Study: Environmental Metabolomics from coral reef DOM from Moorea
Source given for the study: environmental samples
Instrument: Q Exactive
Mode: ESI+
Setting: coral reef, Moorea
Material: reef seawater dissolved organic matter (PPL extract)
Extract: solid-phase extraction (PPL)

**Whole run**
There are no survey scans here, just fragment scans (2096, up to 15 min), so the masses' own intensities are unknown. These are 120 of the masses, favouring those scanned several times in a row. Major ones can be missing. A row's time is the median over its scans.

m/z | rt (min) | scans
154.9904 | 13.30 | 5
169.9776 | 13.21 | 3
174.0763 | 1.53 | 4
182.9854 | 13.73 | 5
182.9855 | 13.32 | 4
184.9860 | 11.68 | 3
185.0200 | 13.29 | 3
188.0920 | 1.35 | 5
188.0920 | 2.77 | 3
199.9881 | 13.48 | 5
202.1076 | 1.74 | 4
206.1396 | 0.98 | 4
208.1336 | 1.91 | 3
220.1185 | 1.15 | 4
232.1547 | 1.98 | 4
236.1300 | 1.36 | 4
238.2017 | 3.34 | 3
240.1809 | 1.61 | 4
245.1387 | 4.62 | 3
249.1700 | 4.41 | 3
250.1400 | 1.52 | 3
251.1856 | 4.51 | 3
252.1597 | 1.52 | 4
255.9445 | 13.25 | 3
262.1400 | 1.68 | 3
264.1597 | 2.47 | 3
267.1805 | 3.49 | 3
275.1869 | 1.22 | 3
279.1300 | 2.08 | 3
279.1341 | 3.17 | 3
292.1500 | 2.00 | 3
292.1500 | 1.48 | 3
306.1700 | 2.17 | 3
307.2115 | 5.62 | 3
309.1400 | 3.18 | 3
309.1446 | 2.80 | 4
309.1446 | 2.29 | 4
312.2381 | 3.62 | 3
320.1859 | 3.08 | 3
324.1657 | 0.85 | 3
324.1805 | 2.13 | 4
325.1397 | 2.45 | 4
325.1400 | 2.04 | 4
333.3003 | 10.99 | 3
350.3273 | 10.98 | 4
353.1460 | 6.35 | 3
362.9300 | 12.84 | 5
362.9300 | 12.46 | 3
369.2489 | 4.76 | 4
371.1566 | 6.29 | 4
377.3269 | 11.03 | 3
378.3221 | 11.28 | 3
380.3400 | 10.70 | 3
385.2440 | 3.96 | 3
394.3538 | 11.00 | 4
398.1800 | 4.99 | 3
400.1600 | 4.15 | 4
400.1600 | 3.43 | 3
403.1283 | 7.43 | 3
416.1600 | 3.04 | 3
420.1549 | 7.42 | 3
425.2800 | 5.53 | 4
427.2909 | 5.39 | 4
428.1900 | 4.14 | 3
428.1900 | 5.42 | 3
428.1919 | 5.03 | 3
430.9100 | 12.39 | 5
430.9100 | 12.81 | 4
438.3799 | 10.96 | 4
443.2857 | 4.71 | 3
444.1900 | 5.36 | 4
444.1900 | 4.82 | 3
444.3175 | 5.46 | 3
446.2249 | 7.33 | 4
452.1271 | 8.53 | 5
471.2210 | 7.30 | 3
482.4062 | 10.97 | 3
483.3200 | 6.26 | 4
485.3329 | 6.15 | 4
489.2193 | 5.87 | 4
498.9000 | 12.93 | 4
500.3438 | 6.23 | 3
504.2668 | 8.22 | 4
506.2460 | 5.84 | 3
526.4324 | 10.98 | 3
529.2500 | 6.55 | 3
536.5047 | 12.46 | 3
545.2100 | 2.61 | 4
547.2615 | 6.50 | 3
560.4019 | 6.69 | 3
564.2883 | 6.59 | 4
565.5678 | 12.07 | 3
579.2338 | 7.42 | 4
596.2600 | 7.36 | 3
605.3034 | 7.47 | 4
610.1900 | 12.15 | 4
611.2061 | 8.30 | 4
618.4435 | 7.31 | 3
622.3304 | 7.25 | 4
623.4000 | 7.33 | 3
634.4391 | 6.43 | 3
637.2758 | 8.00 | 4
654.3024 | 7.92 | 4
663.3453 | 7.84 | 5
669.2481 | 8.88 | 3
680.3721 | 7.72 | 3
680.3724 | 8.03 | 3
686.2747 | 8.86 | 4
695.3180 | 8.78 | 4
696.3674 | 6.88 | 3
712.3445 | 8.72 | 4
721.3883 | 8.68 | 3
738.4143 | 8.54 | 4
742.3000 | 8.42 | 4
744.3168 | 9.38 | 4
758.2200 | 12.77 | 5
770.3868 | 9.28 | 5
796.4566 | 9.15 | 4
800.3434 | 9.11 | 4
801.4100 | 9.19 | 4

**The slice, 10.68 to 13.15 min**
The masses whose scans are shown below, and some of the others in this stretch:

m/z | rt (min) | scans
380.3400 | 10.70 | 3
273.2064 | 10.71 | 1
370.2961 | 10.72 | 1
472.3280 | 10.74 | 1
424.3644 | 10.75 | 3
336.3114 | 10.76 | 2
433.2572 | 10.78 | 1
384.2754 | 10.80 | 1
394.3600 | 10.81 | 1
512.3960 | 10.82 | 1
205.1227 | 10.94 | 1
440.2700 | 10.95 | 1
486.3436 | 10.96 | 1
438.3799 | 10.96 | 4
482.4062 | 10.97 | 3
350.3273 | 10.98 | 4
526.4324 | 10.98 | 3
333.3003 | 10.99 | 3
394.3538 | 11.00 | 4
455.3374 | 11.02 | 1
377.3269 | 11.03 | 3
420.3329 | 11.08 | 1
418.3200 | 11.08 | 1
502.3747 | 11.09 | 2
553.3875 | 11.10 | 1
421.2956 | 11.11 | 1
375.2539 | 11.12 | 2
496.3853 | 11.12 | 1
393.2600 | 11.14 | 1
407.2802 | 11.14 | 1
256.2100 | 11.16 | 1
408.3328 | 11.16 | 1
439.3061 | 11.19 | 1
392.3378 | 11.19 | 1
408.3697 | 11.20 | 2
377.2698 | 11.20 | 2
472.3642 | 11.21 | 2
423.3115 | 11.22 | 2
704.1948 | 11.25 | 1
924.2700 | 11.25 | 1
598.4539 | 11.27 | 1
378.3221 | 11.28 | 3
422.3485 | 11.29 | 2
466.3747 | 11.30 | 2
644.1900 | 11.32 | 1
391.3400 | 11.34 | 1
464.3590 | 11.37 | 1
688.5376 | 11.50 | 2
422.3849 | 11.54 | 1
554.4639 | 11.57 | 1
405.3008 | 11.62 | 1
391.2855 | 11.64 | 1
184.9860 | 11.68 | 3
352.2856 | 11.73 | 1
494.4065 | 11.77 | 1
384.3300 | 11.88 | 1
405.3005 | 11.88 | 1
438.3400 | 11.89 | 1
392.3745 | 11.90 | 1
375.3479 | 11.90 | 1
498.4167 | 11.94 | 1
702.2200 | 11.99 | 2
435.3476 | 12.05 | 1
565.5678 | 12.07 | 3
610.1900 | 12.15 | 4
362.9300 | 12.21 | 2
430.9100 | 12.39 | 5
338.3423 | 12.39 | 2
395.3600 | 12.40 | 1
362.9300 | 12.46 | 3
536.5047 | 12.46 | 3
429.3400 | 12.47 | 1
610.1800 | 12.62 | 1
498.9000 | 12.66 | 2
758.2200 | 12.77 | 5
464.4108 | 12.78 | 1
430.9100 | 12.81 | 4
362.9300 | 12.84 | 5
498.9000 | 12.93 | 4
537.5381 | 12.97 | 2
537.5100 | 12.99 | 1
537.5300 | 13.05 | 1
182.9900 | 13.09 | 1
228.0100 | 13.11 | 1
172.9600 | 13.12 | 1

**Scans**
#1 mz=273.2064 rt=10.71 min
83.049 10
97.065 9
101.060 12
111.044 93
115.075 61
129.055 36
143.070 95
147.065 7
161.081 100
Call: Ion C15H29O4+, likely [M+H]+ of C15H28O4; structure open. Likely class: Fatty Acyls.
Peak formulas, by exact mass:
- m/z 83.049 C5H7O+
- m/z 97.065 C6H9O+
- m/z 101.060 C5H9O2+
- m/z 111.044 C6H7O2+
- m/z 115.075 C6H11O2+
- m/z 129.055 C6H9O3+
- m/z 143.070 C7H11O3+
- m/z 147.065 C6H11O4+
- m/z 161.081 C7H13O4+

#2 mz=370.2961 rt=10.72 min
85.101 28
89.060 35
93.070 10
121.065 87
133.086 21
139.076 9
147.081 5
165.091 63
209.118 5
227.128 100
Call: Ion C21H40NO4+, likely [M+NH4]+ of C21H36O4; structure open. Likely class: Phenol ethers.
Peak formulas, by exact mass:
- m/z 85.101 C6H13+
- m/z 93.070 C7H9+
- m/z 121.065 C8H9O+
- m/z 139.076 C8H11O2+
- m/z 147.081 C10H11O+
- m/z 165.091 C10H13O2+
- m/z 227.128 C12H19O4+
Candidates for C21H36O4 [M+NH4]+, with the chance of each:
- CCCCCCC(C)(C)c1ccc(OCCOCCOCCO)cc1, p=0.29
- none of these, p=0.71

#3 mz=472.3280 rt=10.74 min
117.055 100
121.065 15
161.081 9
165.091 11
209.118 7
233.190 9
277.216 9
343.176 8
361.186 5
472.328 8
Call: Ion C25H46NO7+, likely [M+NH4]+ of C25H42O7; structure open. Likely class: Benzene and substituted derivatives.
Peak formulas, by exact mass:
- m/z 117.055 C5H9O3+
- m/z 121.065 C8H9O+
- m/z 161.081 C7H13O4+
- m/z 165.091 C10H13O2+
- m/z 209.118 C12H17O3+
- m/z 233.190 C16H25O+
- m/z 277.216 C18H29O2+
- m/z 343.176 C17H27O7+
- m/z 472.328 precursor
Candidates for C25H42O7 [M+NH4]+, with the chance of each:
- COC(=O)COCCOCCOCCOCCOc1ccc(C(C)(C)CC(C)(C)C)cc1 (in silico), p=0.21
- CCCCCCCCc1ccc(OCCOCCOCCOCCOCC(=O)OC)cc1, p=0.04
- none of these, p=0.75

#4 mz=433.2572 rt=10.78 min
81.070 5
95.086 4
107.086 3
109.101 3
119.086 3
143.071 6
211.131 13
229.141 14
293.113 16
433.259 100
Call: Best ion formula, uncertain: C23H38NaO6+. This ion alone may not settle the call.
Peak formulas, by exact mass:
- m/z 81.070 C6H9+
- m/z 95.086 C7H11+
- m/z 107.086 C8H11+
- m/z 109.101 C8H13+
- m/z 119.086 C9H11+
- m/z 143.071 C7H11O3+
- m/z 211.131 C10H20NaO3+
- m/z 229.141 C10H22NaO4+
- m/z 433.259 precursor

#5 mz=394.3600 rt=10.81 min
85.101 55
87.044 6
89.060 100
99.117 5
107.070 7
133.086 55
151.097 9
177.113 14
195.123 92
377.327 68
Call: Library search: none. Formula: undetermined. Low-mass fragments fit 151.097 C6H15O4+, 133.086 C6H13O3+, 107.070 C4H11O3+, 99.117 C7H15+, 89.060 C4H9O2+, 87.044 C4H7O2+, 85.101 C6H13+.

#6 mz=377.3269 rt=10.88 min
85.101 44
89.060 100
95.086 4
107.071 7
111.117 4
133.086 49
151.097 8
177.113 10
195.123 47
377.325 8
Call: The ion is C21H45O5+. Likely class: Organooxygen compounds.
Peak formulas, by exact mass:
- m/z 85.101 C6H13+
- m/z 95.086 C7H11+
- m/z 107.071 C4H11O3+
- m/z 151.097 C6H15O4+
- m/z 195.123 C8H19O5+
- m/z 377.325 precursor

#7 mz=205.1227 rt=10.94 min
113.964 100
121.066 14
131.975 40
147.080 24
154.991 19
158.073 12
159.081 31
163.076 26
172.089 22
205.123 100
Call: The ion is C13H17O2+. May be an in-source fragment.

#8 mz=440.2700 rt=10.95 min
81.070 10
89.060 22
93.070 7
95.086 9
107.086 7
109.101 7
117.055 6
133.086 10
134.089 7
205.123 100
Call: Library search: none. Formula: undetermined. Low-mass fragments fit 133.086 C6H13O3+, 117.055 C5H9O3+, 109.101 C8H13+, 107.086 C8H11+, 95.086 C7H11+, 93.070 C7H9+, 89.060 C4H9O2+, 81.070 C6H9+.

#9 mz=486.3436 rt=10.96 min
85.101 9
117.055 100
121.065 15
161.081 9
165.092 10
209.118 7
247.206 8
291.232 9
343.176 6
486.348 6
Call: Tentatively CCCCCCCCCc1ccc(OCCOCCOCCOCCOCC(=O)OC)cc1 or a related isomer (C26H44O7, [M+NH4]+).
Peak formulas, by exact mass:
- m/z 85.101 C6H13+
- m/z 117.055 C5H9O3+
- m/z 121.065 C8H9O+
- m/z 161.081 C7H13O4+
- m/z 165.092 C10H13O2+
- m/z 209.118 C12H17O3+
- m/z 247.206 C17H27O+
- m/z 291.232 C19H31O2+
- m/z 343.176 C17H27O7+
- m/z 486.348 precursor

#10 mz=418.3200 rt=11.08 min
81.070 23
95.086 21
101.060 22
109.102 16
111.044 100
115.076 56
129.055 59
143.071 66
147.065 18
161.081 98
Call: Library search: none. Formula: undetermined. Low-mass fragments fit 161.081 C7H13O4+, 147.065 C6H11O4+, 143.071 C7H11O3+, 129.055 C6H9O3+, 115.076 C6H11O2+, 111.044 C6H7O2+, 109.102 C8H13+, 101.060 C5H9O2+, 95.086 C7H11+, 81.070 C6H9+.

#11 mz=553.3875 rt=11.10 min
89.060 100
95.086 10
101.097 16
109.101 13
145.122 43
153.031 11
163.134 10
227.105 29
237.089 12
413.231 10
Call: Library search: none. Formula candidates: C28H58O8P+ 0.34; C33H54NaO5+ 0.09. Low-mass fragments fit 163.134 C8H19O3+, 145.122 C8H17O2+, 109.101 C8H13+, 101.097 C6H13O+, 95.086 C7H11+, 89.060 C4H9O2+.

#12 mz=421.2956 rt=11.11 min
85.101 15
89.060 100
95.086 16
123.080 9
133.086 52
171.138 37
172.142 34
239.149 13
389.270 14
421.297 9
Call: Best ion formula, uncertain: C25H41O5+. This scan alone may not settle the call.
Peak formulas, by exact mass:
- m/z 85.101 C6H13+
- m/z 95.086 C7H11+
- m/z 123.080 C8H11O+
- m/z 171.138 C10H19O2+
- m/z 389.270 C24H37O4+ (CH4O lost)
- m/z 421.297 precursor

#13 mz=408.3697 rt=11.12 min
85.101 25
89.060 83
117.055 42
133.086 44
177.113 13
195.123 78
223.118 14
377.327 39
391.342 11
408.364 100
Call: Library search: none. Formula: undetermined. Mass differences fit NH3 to 391.342, CH5N to 377.327. Low-mass fragments fit 133.086 C6H13O3+, 117.055 C5H9O3+, 89.060 C4H9O2+, 85.101 C6H13+.

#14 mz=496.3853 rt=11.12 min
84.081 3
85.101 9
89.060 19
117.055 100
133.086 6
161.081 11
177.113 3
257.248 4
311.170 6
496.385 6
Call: [M+NH4]+ of C25H50O8; probably CCCCCCCCCCCCOCCOCCOCCOCCOCCOCC(=O)OC or a near isomer. Likely class: Carboxylic acids and derivatives.
Peak formulas, by exact mass:
- m/z 85.101 C6H13+
- m/z 89.060 C4H9O2+
- m/z 117.055 C5H9O3+
- m/z 133.086 C6H13O3+
- m/z 161.081 C7H13O4+
- m/z 257.248 C16H33O2+
- m/z 311.170 C13H27O8+
- m/z 496.385 precursor

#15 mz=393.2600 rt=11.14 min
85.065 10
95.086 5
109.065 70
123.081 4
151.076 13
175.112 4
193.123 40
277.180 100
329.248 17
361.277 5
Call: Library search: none. Formula candidates: C18H37N2O7+ 0.26. Low-mass fragments fit 151.076 C9H11O2+, 109.065 C7H9O+, 95.086 C7H11+, 85.065 C5H9O+.

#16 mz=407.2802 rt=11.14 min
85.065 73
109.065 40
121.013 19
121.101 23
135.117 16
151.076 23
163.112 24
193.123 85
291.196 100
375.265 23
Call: Best ion formula, uncertain: C24H39O5+.
Peak formulas, by exact mass:
- m/z 85.065 C5H9O+
- m/z 109.065 C7H9O+
- m/z 121.013 C3H5O5+
- m/z 121.101 C9H13+
- m/z 135.117 C10H15+
- m/z 151.076 C9H11O2+
- m/z 163.112 C11H15O+
- m/z 193.123 C12H17O2+
- m/z 291.196 C18H27O3+
Candidates for C24H38O5 [M+H]+, with the chance of each:
- CCC(C)C(=O)C=C(O)C1(CC=C(C)C)CC(C(C)(O)CCC=C(C)C)OC1=O, p=0.06
- Antrocamol LT1, COC1=C(OC)C(O)C(CC=C(C)CCC=C(C)CC(O)C=C(C)C)C(C)C1=O, p=0.06
- none of these, p=0.88

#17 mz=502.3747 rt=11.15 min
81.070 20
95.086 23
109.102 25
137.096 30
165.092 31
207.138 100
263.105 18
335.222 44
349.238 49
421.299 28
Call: Ion C27H52NO7+, likely [M+NH4]+ of C27H48O7; structure open.
Peak formulas, by exact mass:
- m/z 81.070 C6H9+
- m/z 95.086 C7H11+
- m/z 109.102 C8H13+
- m/z 137.096 C9H13O+
- m/z 165.092 C10H13O2+
- m/z 207.138 C13H19O2+

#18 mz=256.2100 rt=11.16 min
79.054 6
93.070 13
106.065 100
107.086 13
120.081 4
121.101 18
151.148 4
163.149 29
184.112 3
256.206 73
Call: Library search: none. Formula candidates: C15H30NS+ 0.71. Under C15H30NS+: fragments: 163.149 C12H19+, 121.101 C9H13+, 107.086 C8H11+, 93.070 C7H9+, 79.054 C6H7+.

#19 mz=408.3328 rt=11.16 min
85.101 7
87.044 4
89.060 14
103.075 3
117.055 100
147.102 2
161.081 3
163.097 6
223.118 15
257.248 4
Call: [M+NH4]+ of C21H42O6; probably methyl 2-[2-[2-(2-dodecoxyethoxy)ethoxy]ethoxy]acetate, CCCCCCCCCCCCOCCOCCOCCOCC(=O)OC or a near isomer. Likely class: Carboxylic acids and derivatives.
Peak formulas, by exact mass:
- m/z 85.101 C6H13+
- m/z 117.055 C5H9O3+
- m/z 163.097 C7H15O4+
- m/z 223.118 C9H19O6+

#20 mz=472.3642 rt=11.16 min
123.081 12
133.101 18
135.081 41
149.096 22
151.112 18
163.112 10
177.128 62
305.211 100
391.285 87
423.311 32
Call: Best ion formula, uncertain: C26H50NO6+.
Peak formulas, by exact mass:
- m/z 123.081 C8H11O+
- m/z 133.101 C10H13+
- m/z 135.081 C9H11O+
- m/z 149.096 C10H13O+
- m/z 151.112 C10H15O+
- m/z 163.112 C11H15O+
- m/z 177.128 C12H17O+
- m/z 391.285 C24H39O4+
- m/z 423.311 C25H43O5+

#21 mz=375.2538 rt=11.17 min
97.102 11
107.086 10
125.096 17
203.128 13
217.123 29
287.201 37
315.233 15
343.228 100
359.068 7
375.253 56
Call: Ion C23H35O4+, likely [M+H]+ of C23H34O4; structure open.
Peak formulas, by exact mass:
- m/z 97.102 C7H13+
- m/z 107.086 C8H11+
- m/z 125.096 C8H13O+
- m/z 203.128 C10H19O4+
- m/z 217.123 C14H17O2+
- m/z 287.201 C19H27O2+ (C4H8O2 lost)
- m/z 315.233 C21H31O2+ (C2H4O2 lost)
- m/z 343.228 C22H31O3+ (CH4O lost)
- m/z 375.253 precursor

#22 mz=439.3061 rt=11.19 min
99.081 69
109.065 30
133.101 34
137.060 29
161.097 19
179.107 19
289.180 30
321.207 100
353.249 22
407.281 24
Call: Ion C25H43O6+, likely [M+H]+ of C25H42O6; structure open.
Peak formulas, by exact mass:
- m/z 99.081 C6H11O+
- m/z 109.065 C7H9O+
- m/z 133.101 C10H13+
- m/z 137.060 C8H9O2+
- m/z 161.097 C11H13O+
- m/z 179.107 C11H15O2+
- m/z 321.207 C19H29O4+
- m/z 353.249 C24H33O2+
- m/z 407.281 C24H39O5+ (CH4O lost)
Candidates for C25H42O6 [M+H]+, with the chance of each:
- Herboxidiene, COC(C(C)O)C(C)C1OC1(C)CC(C)C=CC=C(C)C1OC(CC(=O)O)CCC1C, p=0.16
- none of these, p=0.84

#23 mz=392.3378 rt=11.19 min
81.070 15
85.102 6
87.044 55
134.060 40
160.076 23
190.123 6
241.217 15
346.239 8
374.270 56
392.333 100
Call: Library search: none. Formula: undetermined. Low-mass fragments fit 87.044 C4H7O2+, 85.102 C6H13+, 81.070 C6H9+.

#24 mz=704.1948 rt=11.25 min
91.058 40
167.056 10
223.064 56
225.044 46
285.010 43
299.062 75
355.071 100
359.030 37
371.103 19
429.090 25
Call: Reads as siloxane background ion.

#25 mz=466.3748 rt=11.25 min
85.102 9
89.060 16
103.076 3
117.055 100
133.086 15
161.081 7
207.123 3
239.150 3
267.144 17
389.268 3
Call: Tentatively CCCCCCCCCCCCCOCCOCCOCCOCCOCC(=O)OC or a related isomer (C24H48O7, [M+NH4]+). Likely class: Carboxylic acids and derivatives.
Peak formulas, by exact mass:
- m/z 85.102 C6H13+
- m/z 117.055 C5H9O3+
- m/z 161.081 C7H13O4+
- m/z 267.144 C11H23O7+

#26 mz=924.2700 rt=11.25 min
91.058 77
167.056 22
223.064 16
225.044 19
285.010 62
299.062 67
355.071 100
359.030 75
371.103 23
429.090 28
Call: Reads as siloxane background ion.

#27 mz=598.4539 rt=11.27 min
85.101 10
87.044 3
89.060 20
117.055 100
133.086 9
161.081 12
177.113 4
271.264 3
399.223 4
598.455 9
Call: Tentatively CCCCCCCCCCCCCOCCOCCOCCOCCOCCOCCOCCOCC(=O)OC or a related isomer (C30H60O10, [M+NH4]+). Likely class: Carboxylic acids and derivatives.
Peak formulas, by exact mass:
- m/z 85.101 C6H13+
- m/z 89.060 C4H9O2+
- m/z 117.055 C5H9O3+
- m/z 133.086 C6H13O3+
- m/z 161.081 C7H13O4+
- m/z 177.113 C8H17O4+
- m/z 598.455 precursor

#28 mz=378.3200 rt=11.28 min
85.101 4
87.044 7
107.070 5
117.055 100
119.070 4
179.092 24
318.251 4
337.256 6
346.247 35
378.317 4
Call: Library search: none. Formula: undetermined. Low-mass fragments fit 117.055 C5H9O3+, 87.044 C4H7O2+.

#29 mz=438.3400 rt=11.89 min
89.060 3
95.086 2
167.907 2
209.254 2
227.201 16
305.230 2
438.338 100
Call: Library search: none. Formula: undetermined. Low-mass fragments fit 95.086 C7H11+, 89.060 C4H9O2+.

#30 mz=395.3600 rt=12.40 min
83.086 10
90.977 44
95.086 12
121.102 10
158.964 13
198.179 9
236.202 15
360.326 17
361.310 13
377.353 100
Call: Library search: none. Formula: undetermined. Low-mass fragments fit 121.102 C9H13+, 95.086 C7H11+, 83.086 C6H11+.

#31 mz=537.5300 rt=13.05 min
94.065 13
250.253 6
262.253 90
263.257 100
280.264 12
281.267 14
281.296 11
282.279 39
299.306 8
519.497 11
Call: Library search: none. Formula: undetermined. Low-mass fragments fit 94.065 C6H8N+.

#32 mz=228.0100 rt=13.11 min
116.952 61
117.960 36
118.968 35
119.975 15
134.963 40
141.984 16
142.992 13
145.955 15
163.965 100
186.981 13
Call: Reads as inorganic or metal-containing ion.

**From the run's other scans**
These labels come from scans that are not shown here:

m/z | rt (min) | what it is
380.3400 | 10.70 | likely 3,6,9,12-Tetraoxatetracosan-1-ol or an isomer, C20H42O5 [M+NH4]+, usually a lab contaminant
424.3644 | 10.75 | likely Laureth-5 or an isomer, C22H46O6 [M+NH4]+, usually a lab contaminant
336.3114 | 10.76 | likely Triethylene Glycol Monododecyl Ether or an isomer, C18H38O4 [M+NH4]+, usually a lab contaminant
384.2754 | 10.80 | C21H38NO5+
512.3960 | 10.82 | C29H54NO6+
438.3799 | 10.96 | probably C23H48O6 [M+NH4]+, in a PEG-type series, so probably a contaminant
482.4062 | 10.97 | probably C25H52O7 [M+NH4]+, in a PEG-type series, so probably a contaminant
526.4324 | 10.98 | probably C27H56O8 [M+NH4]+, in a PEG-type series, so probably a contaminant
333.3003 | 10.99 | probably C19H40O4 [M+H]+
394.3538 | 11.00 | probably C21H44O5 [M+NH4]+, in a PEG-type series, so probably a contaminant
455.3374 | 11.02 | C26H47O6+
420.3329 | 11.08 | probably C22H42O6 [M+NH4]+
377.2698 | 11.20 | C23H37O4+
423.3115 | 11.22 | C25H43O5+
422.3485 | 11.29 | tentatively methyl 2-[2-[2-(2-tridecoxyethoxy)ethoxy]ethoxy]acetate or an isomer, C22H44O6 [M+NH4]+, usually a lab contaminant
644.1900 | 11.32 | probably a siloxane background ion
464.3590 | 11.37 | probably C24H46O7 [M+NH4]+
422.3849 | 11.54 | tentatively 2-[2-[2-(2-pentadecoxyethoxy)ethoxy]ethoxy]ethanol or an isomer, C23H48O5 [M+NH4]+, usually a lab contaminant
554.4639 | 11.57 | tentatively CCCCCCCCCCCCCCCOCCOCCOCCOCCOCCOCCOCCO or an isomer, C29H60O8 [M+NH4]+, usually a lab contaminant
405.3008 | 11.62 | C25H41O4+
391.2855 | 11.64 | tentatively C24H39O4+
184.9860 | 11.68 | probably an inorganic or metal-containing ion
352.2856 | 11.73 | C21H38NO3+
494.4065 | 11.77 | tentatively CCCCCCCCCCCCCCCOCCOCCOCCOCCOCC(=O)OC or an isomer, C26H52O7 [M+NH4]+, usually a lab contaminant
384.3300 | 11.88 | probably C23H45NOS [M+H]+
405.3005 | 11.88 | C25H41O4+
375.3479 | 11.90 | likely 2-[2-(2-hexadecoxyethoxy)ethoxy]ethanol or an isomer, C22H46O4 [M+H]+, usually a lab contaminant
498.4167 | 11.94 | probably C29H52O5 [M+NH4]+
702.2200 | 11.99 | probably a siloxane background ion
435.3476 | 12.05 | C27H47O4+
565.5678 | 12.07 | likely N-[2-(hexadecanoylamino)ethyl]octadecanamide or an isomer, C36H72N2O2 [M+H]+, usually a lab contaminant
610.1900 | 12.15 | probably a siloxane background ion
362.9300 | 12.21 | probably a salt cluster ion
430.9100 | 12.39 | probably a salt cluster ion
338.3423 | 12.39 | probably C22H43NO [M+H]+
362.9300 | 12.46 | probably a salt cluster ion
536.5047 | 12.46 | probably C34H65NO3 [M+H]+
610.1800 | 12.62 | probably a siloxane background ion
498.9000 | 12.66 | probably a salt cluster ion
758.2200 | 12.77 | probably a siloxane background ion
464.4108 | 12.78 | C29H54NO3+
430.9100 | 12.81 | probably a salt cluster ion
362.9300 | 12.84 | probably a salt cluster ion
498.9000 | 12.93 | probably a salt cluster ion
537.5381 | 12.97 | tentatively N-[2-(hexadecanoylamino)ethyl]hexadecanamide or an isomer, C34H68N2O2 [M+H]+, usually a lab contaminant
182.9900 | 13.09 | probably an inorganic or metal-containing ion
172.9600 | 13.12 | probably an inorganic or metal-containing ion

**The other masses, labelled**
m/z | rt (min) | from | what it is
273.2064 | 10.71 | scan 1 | probably C15H28O4 [M+H]+
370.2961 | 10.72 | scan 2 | probably C21H36O4 [M+NH4]+
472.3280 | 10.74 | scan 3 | probably C25H42O7 [M+NH4]+
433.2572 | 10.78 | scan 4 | tentatively C23H38NaO6+
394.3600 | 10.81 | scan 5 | not assigned
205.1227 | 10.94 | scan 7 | probably C13H17O2+
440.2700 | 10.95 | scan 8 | not assigned
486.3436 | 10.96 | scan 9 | tentatively CCCCCCCCCc1ccc(OCCOCCOCCOCCOCC(=O)OC)cc1 or an isomer, C26H44O7 [M+NH4]+, usually a lab contaminant
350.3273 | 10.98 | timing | probably [M+NH4]+ of the molecule that gives 333.3003 (C19H40O4)
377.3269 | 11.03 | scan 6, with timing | probably [M+H]+ of the molecule that gives 394.3538 (C21H44O5), in a PEG-type series, so probably a contaminant
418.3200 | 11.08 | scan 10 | not assigned
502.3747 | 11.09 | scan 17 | probably C27H48O7 [M+NH4]+
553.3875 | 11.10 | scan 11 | not assigned
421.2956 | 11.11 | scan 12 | tentatively C25H41O5+
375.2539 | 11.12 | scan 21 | probably C23H34O4 [M+H]+
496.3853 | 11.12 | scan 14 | likely CCCCCCCCCCCCOCCOCCOCCOCCOCCOCC(=O)OC or an isomer, C25H50O8 [M+NH4]+, usually a lab contaminant
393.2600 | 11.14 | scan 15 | not assigned
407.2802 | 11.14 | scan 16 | tentatively C24H39O5+
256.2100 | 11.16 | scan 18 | not assigned
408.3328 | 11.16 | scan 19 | likely methyl 2-[2-[2-(2-dodecoxyethoxy)ethoxy]ethoxy]acetate or an isomer, C21H42O6 [M+NH4]+, usually a lab contaminant
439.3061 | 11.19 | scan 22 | probably C25H42O6 [M+H]+
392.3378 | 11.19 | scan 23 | not assigned
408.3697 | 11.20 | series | likely an ethoxylated polymer, in a series with steps of C2H4O
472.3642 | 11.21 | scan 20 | tentatively C26H50NO6+
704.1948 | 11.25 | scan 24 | probably a siloxane background ion
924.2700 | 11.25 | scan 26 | probably a siloxane background ion
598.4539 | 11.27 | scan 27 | tentatively CCCCCCCCCCCCCOCCOCCOCCOCCOCCOCCOCCOCC(=O)OC or an isomer, C30H60O10 [M+NH4]+, usually a lab contaminant
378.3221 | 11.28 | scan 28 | not assigned
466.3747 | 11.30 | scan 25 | tentatively CCCCCCCCCCCCCOCCOCCOCCOCCOCC(=O)OC or an isomer, C24H48O7 [M+NH4]+, usually a lab contaminant
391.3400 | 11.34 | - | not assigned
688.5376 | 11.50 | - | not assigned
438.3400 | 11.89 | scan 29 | not assigned
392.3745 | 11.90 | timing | probably [M+NH4]+ of the molecule that gives 375.3479 (likely 2-[2-(2-hexadecoxyethoxy)ethoxy]ethanol or an isomer), usually a lab contaminant
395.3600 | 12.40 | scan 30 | not assigned
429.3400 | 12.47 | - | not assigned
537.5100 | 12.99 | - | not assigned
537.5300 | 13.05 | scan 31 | not assigned
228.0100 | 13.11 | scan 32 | probably an inorganic or metal-containing ion

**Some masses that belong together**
- At 10.99 min, 2 masses probably come from one molecule, C19H40O4: 333.3003 [M+H]+ and 350.3273 [M+NH4]+.
- At 11.00 min, 2 masses probably come from one molecule, C21H44O5, in a PEG-type series, so probably a contaminant: 394.3538 [M+NH4]+ and 377.3269 [M+H]+.
- At 11.90 min, 2 masses probably come from one molecule, likely 2-[2-(2-hexadecoxyethoxy)ethoxy]ethanol or an isomer (C22H46O4), usually a lab contaminant: 375.3479 [M+H]+ and 392.3745 [M+NH4]+.